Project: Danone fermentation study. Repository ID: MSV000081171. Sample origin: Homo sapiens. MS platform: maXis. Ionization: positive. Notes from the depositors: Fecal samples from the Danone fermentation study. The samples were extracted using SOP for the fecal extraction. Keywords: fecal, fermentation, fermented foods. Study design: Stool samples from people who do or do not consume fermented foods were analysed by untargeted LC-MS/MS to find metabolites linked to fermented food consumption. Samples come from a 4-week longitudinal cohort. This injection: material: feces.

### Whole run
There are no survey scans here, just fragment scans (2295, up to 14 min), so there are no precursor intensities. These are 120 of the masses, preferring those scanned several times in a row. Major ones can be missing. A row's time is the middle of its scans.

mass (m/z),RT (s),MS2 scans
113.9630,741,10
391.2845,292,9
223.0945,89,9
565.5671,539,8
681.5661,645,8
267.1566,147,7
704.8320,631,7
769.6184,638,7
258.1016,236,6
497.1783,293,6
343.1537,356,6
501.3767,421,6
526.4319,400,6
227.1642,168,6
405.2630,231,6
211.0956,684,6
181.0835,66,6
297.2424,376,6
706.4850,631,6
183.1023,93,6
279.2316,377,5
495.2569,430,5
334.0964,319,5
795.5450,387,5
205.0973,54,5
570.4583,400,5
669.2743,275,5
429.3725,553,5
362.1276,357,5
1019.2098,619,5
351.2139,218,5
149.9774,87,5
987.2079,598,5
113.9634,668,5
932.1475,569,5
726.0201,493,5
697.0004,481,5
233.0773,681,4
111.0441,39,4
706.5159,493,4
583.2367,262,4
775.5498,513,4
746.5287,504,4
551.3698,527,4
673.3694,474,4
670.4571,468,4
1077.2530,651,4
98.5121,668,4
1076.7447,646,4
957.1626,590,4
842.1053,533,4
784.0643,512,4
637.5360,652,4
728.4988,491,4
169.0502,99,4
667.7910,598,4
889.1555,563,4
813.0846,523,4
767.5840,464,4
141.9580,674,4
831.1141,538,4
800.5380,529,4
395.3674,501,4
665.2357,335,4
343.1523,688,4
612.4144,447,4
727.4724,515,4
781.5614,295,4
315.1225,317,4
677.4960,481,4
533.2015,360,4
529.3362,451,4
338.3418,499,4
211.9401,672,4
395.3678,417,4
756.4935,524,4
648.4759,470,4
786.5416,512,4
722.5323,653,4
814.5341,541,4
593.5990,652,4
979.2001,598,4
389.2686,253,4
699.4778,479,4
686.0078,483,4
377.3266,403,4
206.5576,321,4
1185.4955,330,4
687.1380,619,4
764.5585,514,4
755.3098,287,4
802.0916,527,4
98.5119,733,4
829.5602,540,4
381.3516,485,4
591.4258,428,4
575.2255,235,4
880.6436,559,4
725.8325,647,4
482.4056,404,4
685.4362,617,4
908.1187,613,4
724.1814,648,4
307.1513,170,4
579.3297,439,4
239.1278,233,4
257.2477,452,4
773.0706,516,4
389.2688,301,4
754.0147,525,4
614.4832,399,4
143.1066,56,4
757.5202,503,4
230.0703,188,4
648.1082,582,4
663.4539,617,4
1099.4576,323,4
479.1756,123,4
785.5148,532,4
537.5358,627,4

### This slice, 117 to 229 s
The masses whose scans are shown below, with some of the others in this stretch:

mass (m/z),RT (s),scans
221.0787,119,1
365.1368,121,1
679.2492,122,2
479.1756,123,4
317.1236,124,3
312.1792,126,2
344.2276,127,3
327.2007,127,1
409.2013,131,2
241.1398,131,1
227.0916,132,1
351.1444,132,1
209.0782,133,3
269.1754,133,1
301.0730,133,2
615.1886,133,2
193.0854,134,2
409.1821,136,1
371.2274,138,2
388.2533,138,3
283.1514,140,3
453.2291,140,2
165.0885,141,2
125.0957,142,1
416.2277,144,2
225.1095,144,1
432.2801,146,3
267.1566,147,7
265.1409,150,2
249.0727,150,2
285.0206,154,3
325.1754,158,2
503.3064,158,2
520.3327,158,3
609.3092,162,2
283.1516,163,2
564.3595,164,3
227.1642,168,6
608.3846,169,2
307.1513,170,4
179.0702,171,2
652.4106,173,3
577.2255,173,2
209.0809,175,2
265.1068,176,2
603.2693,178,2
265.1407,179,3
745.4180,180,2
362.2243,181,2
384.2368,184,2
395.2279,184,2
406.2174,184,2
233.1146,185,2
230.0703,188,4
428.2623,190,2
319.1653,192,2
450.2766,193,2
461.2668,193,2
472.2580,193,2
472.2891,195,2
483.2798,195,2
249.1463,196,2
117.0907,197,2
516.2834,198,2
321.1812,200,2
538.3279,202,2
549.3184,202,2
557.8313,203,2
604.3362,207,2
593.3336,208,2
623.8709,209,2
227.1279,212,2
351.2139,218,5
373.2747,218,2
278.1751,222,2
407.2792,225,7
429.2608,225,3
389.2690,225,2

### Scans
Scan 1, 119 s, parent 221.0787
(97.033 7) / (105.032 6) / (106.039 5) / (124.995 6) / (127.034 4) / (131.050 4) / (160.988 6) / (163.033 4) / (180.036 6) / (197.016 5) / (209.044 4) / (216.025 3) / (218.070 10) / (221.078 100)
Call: Tentative composition C10H14NaO4+. This scan alone may not settle the call.

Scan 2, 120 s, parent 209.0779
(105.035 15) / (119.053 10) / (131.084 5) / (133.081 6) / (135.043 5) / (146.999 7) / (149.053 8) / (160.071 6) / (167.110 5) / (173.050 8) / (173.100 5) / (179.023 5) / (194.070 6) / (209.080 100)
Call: Ion formula C9H14NaO4+; adduct and structure open. This scan alone may not settle the call.

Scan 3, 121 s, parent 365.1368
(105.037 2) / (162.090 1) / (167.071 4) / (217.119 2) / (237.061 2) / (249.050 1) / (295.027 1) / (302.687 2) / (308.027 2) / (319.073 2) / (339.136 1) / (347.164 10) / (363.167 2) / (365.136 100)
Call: Tentative composition C20H22NaO5+. This ion alone may not settle the call.

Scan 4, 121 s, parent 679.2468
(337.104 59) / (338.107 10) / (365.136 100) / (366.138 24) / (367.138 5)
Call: Tentative composition C35H35N8O5S+. This scan alone may not settle the call. Confidence 0.59.
Chance of each structure for C35H34N8O5S [M+H]+:
- [C-]#[N+]C(=Cc1cc2c(s1)-c1ccc(N(C)CCOC(=O)NCc3ccc(COc4nc(N)nc5nc[nH]c45)cc3)cc1C2(C)C)C(=O)OC (17%)
- COC(=O)C(C#N)=Cc1cc2c(s1)-c1ccc(N(C)CCOC(=O)NCc3ccc(COc4nc(N)nc5nc[nH]c45)cc3)cc1C2(C)C (8%)
- something else (75%)

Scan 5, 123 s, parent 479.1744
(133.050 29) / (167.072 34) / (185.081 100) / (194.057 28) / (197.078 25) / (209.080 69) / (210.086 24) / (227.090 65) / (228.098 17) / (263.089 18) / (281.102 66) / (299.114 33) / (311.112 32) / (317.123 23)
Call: Likely Kelampayoside A, COc1cc(OC2OC(COC3OCC(O)(CO)C3O)C(O)C(O)C2O)cc(OC)c1OC or a close isomer (C20H30O13, [M+H]+). Confidence 0.85. Likely class: Organooxygen compounds.
Annotated peaks:
- 133.050 C5H9O4+
- 185.081 C9H13O4+
- 194.057 C10H10O4+•
- 209.080 C11H13O4+
- 281.102 C14H17O6+
- 311.112 C15H19O7+
- 317.123 C14H21O8+
Chance of each structure for C20H30O13 [M+H]+:
- Kelampayoside A, COc1cc(OC2OC(COC3OCC(O)(CO)C3O)C(O)C(O)C2O)cc(OC)c1OC (23%)
- COc1cc(OC2OC(COC3OCC(O)C(O)C3O)C(O)C(O)C2O)cc(OC)c1OC (3%)
- something else (74%)

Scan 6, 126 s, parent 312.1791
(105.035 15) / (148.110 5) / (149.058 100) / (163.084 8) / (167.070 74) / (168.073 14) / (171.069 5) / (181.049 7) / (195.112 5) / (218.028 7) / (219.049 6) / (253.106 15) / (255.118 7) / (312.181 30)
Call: Tentative composition C16H26NO5+. This scan alone may not settle the call.

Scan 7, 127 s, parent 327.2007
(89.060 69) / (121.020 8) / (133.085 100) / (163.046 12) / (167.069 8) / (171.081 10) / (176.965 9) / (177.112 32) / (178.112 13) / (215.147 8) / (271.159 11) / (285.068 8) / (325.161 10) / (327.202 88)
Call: Tentatively heptaethylene glycol, OCCOCCOCCOCCOCCOCCOCCO (C14H30O8, [M+H]+). Confidence 0.58. Likely class: Organooxygen compounds.
Annotated peaks:
- 89.060 C4H9O2+
- 133.085 C6H13O3+
- 171.081 C12H11O+
- 177.112 C8H17O4+
- 327.202 C14H31O8+ (precursor)
Chance of each structure for C14H30O8 [M+H]+:
- heptaethylene glycol, OCCOCCOCCOCCOCCOCCOCCO (58%)
- something else (42%)

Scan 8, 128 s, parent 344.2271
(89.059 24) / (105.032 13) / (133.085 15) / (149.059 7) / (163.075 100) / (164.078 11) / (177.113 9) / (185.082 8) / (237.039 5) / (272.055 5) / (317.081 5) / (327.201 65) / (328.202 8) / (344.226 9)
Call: Elutes with scan 7, and together they fit one molecule, C14H30O8, as [M+H]+ there and [M+NH4]+ here. Tentatively heptaethylene glycol, OCCOCCOCCOCCOCCOCCOCCO (C14H30O8, [M+NH4]+). This scan alone may not settle the call. Confidence 0.52.
Annotated peaks:
- 89.059 C4H9O2+
- 149.059 C9H9O2+
- 163.075 C10H11O2+
- 177.113 C8H17O4+
- 327.201 C14H31O8+ loss of NH3
- 344.226 C14H34NO8+ (precursor)
Chance of each structure for C14H30O8 [M+NH4]+:
- heptaethylene glycol, OCCOCCOCCOCCOCCOCCOCCO (52%)
- something else (48%)

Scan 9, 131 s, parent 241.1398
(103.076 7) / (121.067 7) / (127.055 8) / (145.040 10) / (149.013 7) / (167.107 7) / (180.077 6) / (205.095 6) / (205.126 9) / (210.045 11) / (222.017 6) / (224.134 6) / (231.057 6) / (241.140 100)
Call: Tentative composition C11H22NaO4+. This scan alone may not settle the call.

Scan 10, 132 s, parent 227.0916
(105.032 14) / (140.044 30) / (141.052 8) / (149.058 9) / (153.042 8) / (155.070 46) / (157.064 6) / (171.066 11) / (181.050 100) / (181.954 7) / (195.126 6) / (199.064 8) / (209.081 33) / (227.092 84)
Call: Ion C11H15O5+, likely [M+H]+ of C11H14O5; structure open. Confidence 0.89.
Annotated peaks:
- 155.070 C8H11O3+ loss of C3H4O2
- 181.050 C9H9O4+ loss of C2H6O
- 209.081 C11H13O4+ loss of H2O
- 227.092 C11H15O5+ (precursor)
Chance of each structure for C11H14O5 [M+H]+:
- COc1cc(C(=O)CCO)cc(OC)c1O (31%)
- ethyl 3-hydroxy-4,5-dimethoxybenzoate, CCOC(=O)c1cc(O)c(OC)c(OC)c1 (4%)
- something else (65%)

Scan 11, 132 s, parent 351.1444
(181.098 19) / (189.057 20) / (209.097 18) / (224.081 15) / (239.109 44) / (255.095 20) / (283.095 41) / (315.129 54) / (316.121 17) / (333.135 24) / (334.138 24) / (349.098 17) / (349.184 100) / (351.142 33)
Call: Tentative composition C18H23O7+. This scan alone may not settle the call. Much of the strong signal is not assigned to this ion.

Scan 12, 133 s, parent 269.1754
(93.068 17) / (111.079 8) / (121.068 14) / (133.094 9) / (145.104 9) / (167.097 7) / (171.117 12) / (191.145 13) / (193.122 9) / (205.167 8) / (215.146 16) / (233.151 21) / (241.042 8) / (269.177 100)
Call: Unassigned.

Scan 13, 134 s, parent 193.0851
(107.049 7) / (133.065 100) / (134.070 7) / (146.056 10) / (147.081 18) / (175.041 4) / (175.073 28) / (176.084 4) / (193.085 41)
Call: Ion C11H13O3+, likely [M+H]+ of C11H12O3; structure open. This scan alone may not settle the call. Confidence 0.80.
Annotated peaks:
- 107.049 C7H7O+ loss of C4H6O2
- 133.065 C9H9O+ loss of C2H4O2
- 147.081 C10H11O+ loss of CH2O2
- 193.085 C11H13O3+ (precursor)

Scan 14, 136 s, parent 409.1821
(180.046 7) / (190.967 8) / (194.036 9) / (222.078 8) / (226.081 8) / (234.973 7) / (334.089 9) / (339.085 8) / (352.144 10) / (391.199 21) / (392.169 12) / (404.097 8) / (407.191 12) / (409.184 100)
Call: No annotation.

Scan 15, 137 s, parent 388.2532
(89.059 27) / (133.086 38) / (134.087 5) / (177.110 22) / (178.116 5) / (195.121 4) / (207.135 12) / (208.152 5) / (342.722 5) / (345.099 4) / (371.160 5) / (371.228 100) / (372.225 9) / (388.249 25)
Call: [M+NH4]+ of C16H34O9, probably Octaethylene glycol, OCCOCCOCCOCCOCCOCCOCCOCCO. This scan alone may not settle the call. Confidence 0.78.
Annotated peaks:
- 89.059 C4H9O2+ from *CCOCCO
- 133.086 C6H13O3+ from *CCOCCOCCO
- 371.228 C16H35O9+ loss of NH3
Chance of each structure for C16H34O9 [M+NH4]+:
- Octaethylene glycol, OCCOCCOCCOCCOCCOCCOCCOCCO (78%)
- something else (22%)

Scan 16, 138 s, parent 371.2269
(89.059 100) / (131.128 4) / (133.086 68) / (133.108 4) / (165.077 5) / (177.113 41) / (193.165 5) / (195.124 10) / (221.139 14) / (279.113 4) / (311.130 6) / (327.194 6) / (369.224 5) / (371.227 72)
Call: Comes out with scan 15, and the two masses fit one molecule, C16H34O9, as [M+NH4]+ there and [M+H]+ here. That would make the ion C16H35O9+.
Annotated peaks:
- 89.059 C4H9O2+
- 133.086 C6H13O3+
- 165.077 C6H13O5+

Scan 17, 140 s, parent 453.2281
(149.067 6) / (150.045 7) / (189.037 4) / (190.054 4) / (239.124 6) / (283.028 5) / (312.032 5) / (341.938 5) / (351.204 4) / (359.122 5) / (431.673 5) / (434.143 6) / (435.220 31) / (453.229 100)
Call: Tentative composition C28H29N4O2+.

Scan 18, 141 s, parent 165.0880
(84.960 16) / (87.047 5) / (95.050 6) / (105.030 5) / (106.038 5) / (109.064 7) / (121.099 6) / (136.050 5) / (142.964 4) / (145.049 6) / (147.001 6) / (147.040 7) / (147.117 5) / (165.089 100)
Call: Tentative composition C8H14NaO2+. This scan alone may not settle the call.

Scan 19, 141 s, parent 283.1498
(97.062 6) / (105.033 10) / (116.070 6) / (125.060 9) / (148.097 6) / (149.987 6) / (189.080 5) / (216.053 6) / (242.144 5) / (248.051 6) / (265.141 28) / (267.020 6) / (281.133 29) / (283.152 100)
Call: Low-mass fragments fit 148.097 C6H14NO3+, 116.070 C5H10NO2+.

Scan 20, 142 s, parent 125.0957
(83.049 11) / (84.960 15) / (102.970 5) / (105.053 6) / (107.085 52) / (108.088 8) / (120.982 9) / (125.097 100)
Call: Ion C8H13O+, likely [M+H]+ of C8H12O; structure open. This scan alone may not settle the call. Confidence 0.74.
Annotated peaks:
- 83.049 C5H7O+ loss of C3H6
- 107.085 C8H11+ loss of H2O
- 125.097 C8H13O+ (precursor)

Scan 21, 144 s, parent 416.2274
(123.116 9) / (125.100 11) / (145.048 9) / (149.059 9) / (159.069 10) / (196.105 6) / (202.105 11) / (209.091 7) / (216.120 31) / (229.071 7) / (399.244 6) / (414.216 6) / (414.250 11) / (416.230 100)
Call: Ion formula C20H34NO8+; adduct and structure open. This scan alone may not settle the call.

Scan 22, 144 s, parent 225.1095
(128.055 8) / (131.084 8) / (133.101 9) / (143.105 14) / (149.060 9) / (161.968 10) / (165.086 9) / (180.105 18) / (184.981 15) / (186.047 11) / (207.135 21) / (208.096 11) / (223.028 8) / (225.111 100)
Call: Tentative composition C10H18NaO4+. This scan alone may not settle the call.

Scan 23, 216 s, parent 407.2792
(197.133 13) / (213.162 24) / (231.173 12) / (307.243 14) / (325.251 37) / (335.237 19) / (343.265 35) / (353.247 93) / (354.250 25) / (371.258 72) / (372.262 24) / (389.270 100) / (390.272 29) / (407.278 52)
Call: Tentatively 3-alpha-7-beta-12-keto, CC(CCC(=O)O)C1CCC2C3C(O)CC4CC(O)CCC4(C)C3CC(=O)C12C (C24H38O5, [M+H]+). Confidence 0.55.
Annotated peaks:
- 197.133 C15H17+
- 307.243 C23H31+
- 335.237 C24H31O+
- 353.247 C24H33O2+ loss of 3 H2O
- 371.258 C24H35O3+ loss of 2 H2O
- 389.270 C24H37O4+ loss of H2O
- 407.278 C24H39O5+ (precursor)
Chance of each structure for C24H38O5 [M+H]+:
- 3-alpha-7-beta-12-keto, CC(CCC(=O)O)C1CCC2C3C(O)CC4CC(O)CCC4(C)C3CC(=O)C12C (55%)
- 3alpha,12beta-Dihydroxy-11-oxo-5beta-cholan-24-oic Acid, CC(CCC(=O)O)C1CCC2C3CCC4CC(O)CCC4(C)C3C(=O)C(O)C12C (5%)
- CC(CCC(=O)O)C1CC(=O)C2C3CCC4CC(O)CCC4(C)C3CC(O)C12C (4%)
- something else (36%)

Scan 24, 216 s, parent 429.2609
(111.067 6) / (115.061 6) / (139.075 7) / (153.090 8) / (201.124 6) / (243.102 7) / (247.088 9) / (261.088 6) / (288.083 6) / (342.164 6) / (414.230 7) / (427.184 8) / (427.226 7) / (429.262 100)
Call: Comes out with scan 23, and together they fit one molecule, C24H38O5, as [M+H]+ there and [M+Na]+ here. The ion is then C24H38NaO5+.

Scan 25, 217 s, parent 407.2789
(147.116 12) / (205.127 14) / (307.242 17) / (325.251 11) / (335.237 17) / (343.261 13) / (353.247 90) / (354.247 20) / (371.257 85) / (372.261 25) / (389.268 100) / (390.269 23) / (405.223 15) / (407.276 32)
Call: Ion formula C24H39O5+; adduct and structure open. This scan alone may not settle the call. Confidence 0.98.
Annotated peaks:
- 307.242 C23H31+
- 335.237 C24H31O+
- 353.247 C24H33O2+ loss of 3 H2O
- 371.257 C24H35O3+ loss of 2 H2O
- 389.268 C24H37O4+ loss of H2O
- 407.276 C24H39O5+ (precursor)

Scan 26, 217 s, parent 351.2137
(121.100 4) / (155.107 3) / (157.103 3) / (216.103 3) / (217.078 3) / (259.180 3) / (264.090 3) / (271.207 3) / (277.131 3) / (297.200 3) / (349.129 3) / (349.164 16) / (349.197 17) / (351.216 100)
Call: Low-mass fragments fit 155.107 C9H15O2+.

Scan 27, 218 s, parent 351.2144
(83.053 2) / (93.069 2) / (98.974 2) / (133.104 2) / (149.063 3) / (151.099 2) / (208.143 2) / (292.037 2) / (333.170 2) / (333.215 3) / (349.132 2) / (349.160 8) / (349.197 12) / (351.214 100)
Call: Tentative composition C18H32NaO5+. This scan alone may not settle the call.

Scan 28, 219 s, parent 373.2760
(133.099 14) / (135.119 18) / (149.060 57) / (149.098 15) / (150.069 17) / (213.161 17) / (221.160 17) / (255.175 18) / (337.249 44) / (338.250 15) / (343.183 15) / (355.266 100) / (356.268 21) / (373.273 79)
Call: Neutral losses: H2O to 355.266.

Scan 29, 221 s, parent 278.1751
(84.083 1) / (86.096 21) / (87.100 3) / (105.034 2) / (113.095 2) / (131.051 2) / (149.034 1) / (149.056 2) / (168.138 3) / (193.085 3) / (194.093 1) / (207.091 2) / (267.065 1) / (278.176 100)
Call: Ion C16H24NO3+, likely [M+H]+ of C16H23NO3; structure open. Confidence 0.81.
Annotated peaks:
- 86.096 C5H12N+
- 105.034 C7H5O+
- 113.095 C7H13O+
- 168.138 C10H18NO+
- 278.176 C16H24NO3+ (precursor)

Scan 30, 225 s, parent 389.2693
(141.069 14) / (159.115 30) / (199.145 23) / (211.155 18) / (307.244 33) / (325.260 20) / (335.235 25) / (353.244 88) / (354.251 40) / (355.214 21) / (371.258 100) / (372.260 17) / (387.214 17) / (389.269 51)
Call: Appears at about the same time as scan 23, and together they fit one molecule, C24H38O5, as [M+H]+ there and [M+H-H2O]+ here. That would make the ion C24H37O4+.

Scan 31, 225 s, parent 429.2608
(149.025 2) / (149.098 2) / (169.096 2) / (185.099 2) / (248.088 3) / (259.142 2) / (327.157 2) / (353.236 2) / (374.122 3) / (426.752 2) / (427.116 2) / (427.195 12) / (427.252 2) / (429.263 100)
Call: Appears at about the same time as scan 23, and together they fit one molecule, C24H38O5, as [M+H]+ there and [M+Na]+ here. That would make the ion C24H38NaO5+.

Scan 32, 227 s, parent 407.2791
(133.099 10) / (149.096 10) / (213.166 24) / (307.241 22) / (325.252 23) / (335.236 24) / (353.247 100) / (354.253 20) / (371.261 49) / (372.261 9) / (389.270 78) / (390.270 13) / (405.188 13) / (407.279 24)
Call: Tentatively 3-alpha-7-beta-12-keto, CC(CCC(=O)O)C1CCC2C3C(O)CC4CC(O)CCC4(C)C3CC(=O)C12C (C24H38O5, [M+H]+). Confidence 0.55. Likely class: Steroids and steroid derivatives.
Annotated peaks:
- 149.096 C10H13O+
- 307.241 C23H31+
- 325.252 C23H33O+
- 335.236 C24H31O+
- 353.247 C24H33O2+ loss of 3 H2O
- 389.270 C24H37O4+ loss of H2O
- 407.279 C24H39O5+ (precursor)
Chance of each structure for C24H38O5 [M+H]+:
- 3-alpha-7-beta-12-keto, CC(CCC(=O)O)C1CCC2C3C(O)CC4CC(O)CCC4(C)C3CC(=O)C12C (55%)
- 3alpha,12beta-Dihydroxy-11-oxo-5beta-cholan-24-oic Acid, CC(CCC(=O)O)C1CCC2C3CCC4CC(O)CCC4(C)C3C(=O)C(O)C12C (5%)
- CC(CCC(=O)O)C1CC(=O)C2C3CCC4CC(O)CCC4(C)C3CC(O)C12C (4%)
- something else (36%)

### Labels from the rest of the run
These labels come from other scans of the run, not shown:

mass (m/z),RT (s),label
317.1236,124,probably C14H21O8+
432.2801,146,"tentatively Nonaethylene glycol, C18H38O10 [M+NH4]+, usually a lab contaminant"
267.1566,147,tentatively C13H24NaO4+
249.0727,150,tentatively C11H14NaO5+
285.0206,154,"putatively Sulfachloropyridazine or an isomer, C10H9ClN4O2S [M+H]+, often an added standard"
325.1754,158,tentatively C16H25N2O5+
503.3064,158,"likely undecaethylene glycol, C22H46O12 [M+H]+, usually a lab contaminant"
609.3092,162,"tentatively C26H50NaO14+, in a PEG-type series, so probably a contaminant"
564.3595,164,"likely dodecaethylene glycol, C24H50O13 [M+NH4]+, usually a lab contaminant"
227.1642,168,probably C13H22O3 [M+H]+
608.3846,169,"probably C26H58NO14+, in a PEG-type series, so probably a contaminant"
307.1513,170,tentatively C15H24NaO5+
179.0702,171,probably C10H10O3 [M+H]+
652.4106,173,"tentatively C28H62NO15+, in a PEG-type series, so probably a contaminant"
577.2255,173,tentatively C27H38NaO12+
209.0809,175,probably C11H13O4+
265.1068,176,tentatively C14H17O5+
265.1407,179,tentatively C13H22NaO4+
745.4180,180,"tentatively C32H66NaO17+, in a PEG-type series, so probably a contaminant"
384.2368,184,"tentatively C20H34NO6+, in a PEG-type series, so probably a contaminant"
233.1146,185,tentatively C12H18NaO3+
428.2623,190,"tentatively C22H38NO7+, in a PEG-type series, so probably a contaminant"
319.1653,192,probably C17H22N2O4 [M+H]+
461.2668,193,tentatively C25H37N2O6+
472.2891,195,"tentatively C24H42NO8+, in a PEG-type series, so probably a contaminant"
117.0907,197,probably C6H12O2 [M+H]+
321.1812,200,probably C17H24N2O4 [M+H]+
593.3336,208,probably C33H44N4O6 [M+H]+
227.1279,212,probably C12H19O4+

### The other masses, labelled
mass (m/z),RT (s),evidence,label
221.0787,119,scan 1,tentatively C10H14NaO4+
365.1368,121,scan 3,tentatively C20H22NaO5+
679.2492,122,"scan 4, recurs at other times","tentatively C35H35N8O5S+ (perhaps background, or a peak's tail)"
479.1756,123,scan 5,"likely Kelampayoside A or an isomer, C20H30O13 [M+H]+"
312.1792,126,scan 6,tentatively C16H26NO5+
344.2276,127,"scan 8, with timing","probably [M+NH4]+ of the molecule that gives 327.2007 (tentatively heptaethylene glycol), usually a lab contaminant"
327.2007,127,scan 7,"tentatively heptaethylene glycol, C14H30O8 [M+H]+, usually a lab contaminant"
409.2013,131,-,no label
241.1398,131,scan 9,tentatively C11H22NaO4+
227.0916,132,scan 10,probably C11H14O5 [M+H]+
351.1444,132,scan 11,tentatively C18H23O7+ (the spectrum may be mixed)
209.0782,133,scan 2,probably C9H14NaO4+
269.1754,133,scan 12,no label
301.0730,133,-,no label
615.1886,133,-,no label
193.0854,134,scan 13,probably C11H12O3 [M+H]+
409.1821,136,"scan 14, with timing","probably [M+K]+ of the molecule that gives 388.2533 (likely Octaethylene glycol), usually a lab contaminant"
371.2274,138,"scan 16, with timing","probably [M+H]+ of the molecule that gives 388.2533 (likely Octaethylene glycol), usually a lab contaminant"
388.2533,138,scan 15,"likely Octaethylene glycol, C16H34O9 [M+NH4]+, usually a lab contaminant"
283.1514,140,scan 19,no label
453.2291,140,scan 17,tentatively C28H29N4O2+
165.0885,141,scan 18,tentatively C8H14NaO2+
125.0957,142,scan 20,probably C8H12O [M+H]+
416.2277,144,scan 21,probably C20H34NO8+
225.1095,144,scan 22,tentatively C10H18NaO4+
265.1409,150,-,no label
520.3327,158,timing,"probably [M+NH4]+ of the molecule that gives 503.3064 (likely undecaethylene glycol), usually a lab contaminant"
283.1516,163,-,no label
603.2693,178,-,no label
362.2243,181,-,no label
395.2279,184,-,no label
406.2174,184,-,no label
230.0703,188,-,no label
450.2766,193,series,"likely a PEG-type polymer or detergent, one of a series with steps of C2H4O"
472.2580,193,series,"likely a PEG-type polymer or detergent, one of a series with steps of C2H4O"
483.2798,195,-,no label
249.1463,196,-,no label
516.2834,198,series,"likely a PEG-type polymer or detergent, one of a series with steps of C2H4O"
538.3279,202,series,"likely a PEG-type polymer or detergent, one of a series with steps of C2H4O"
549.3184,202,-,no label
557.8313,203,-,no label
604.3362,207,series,"likely a PEG-type polymer or detergent, one of a series with steps of C2H4O"
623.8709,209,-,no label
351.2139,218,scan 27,tentatively C18H32NaO5+
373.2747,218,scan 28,no label
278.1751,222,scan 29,probably C16H23NO3 [M+H]+
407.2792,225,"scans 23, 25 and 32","tentatively 3-alpha-7-beta-12-keto, C24H38O5 [M+H]+"
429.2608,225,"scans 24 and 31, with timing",probably [M+Na]+ of the molecule that gives 407.2792 (tentatively 3-alpha-7-beta-12-keto)
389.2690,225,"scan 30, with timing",probably [M+H-H2O]+ of the molecule that gives 407.2792 (tentatively 3-alpha-7-beta-12-keto)

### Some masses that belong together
- At 127 s, 2 masses probably come from one molecule, tentatively heptaethylene glycol (C14H30O8), usually a lab contaminant: 327.2007 [M+H]+ and 344.2276 [M+NH4]+.
- At 138 s, 3 masses probably come from one molecule, likely Octaethylene glycol (C16H34O9), usually a lab contaminant: 388.2533 [M+NH4]+, 371.2274 [M+H]+ and 409.1821 [M+K]+.
- At 158 s, 2 masses probably come from one molecule, likely undecaethylene glycol (C22H46O12), usually a lab contaminant: 503.3064 [M+H]+ and 520.3327 [M+NH4]+.
- At 225 s, 3 masses probably come from one molecule, tentatively 3-alpha-7-beta-12-keto (C24H38O5): 407.2792 [M+H]+, 429.2608 [M+Na]+ and 389.2690 [M+H-H2O]+.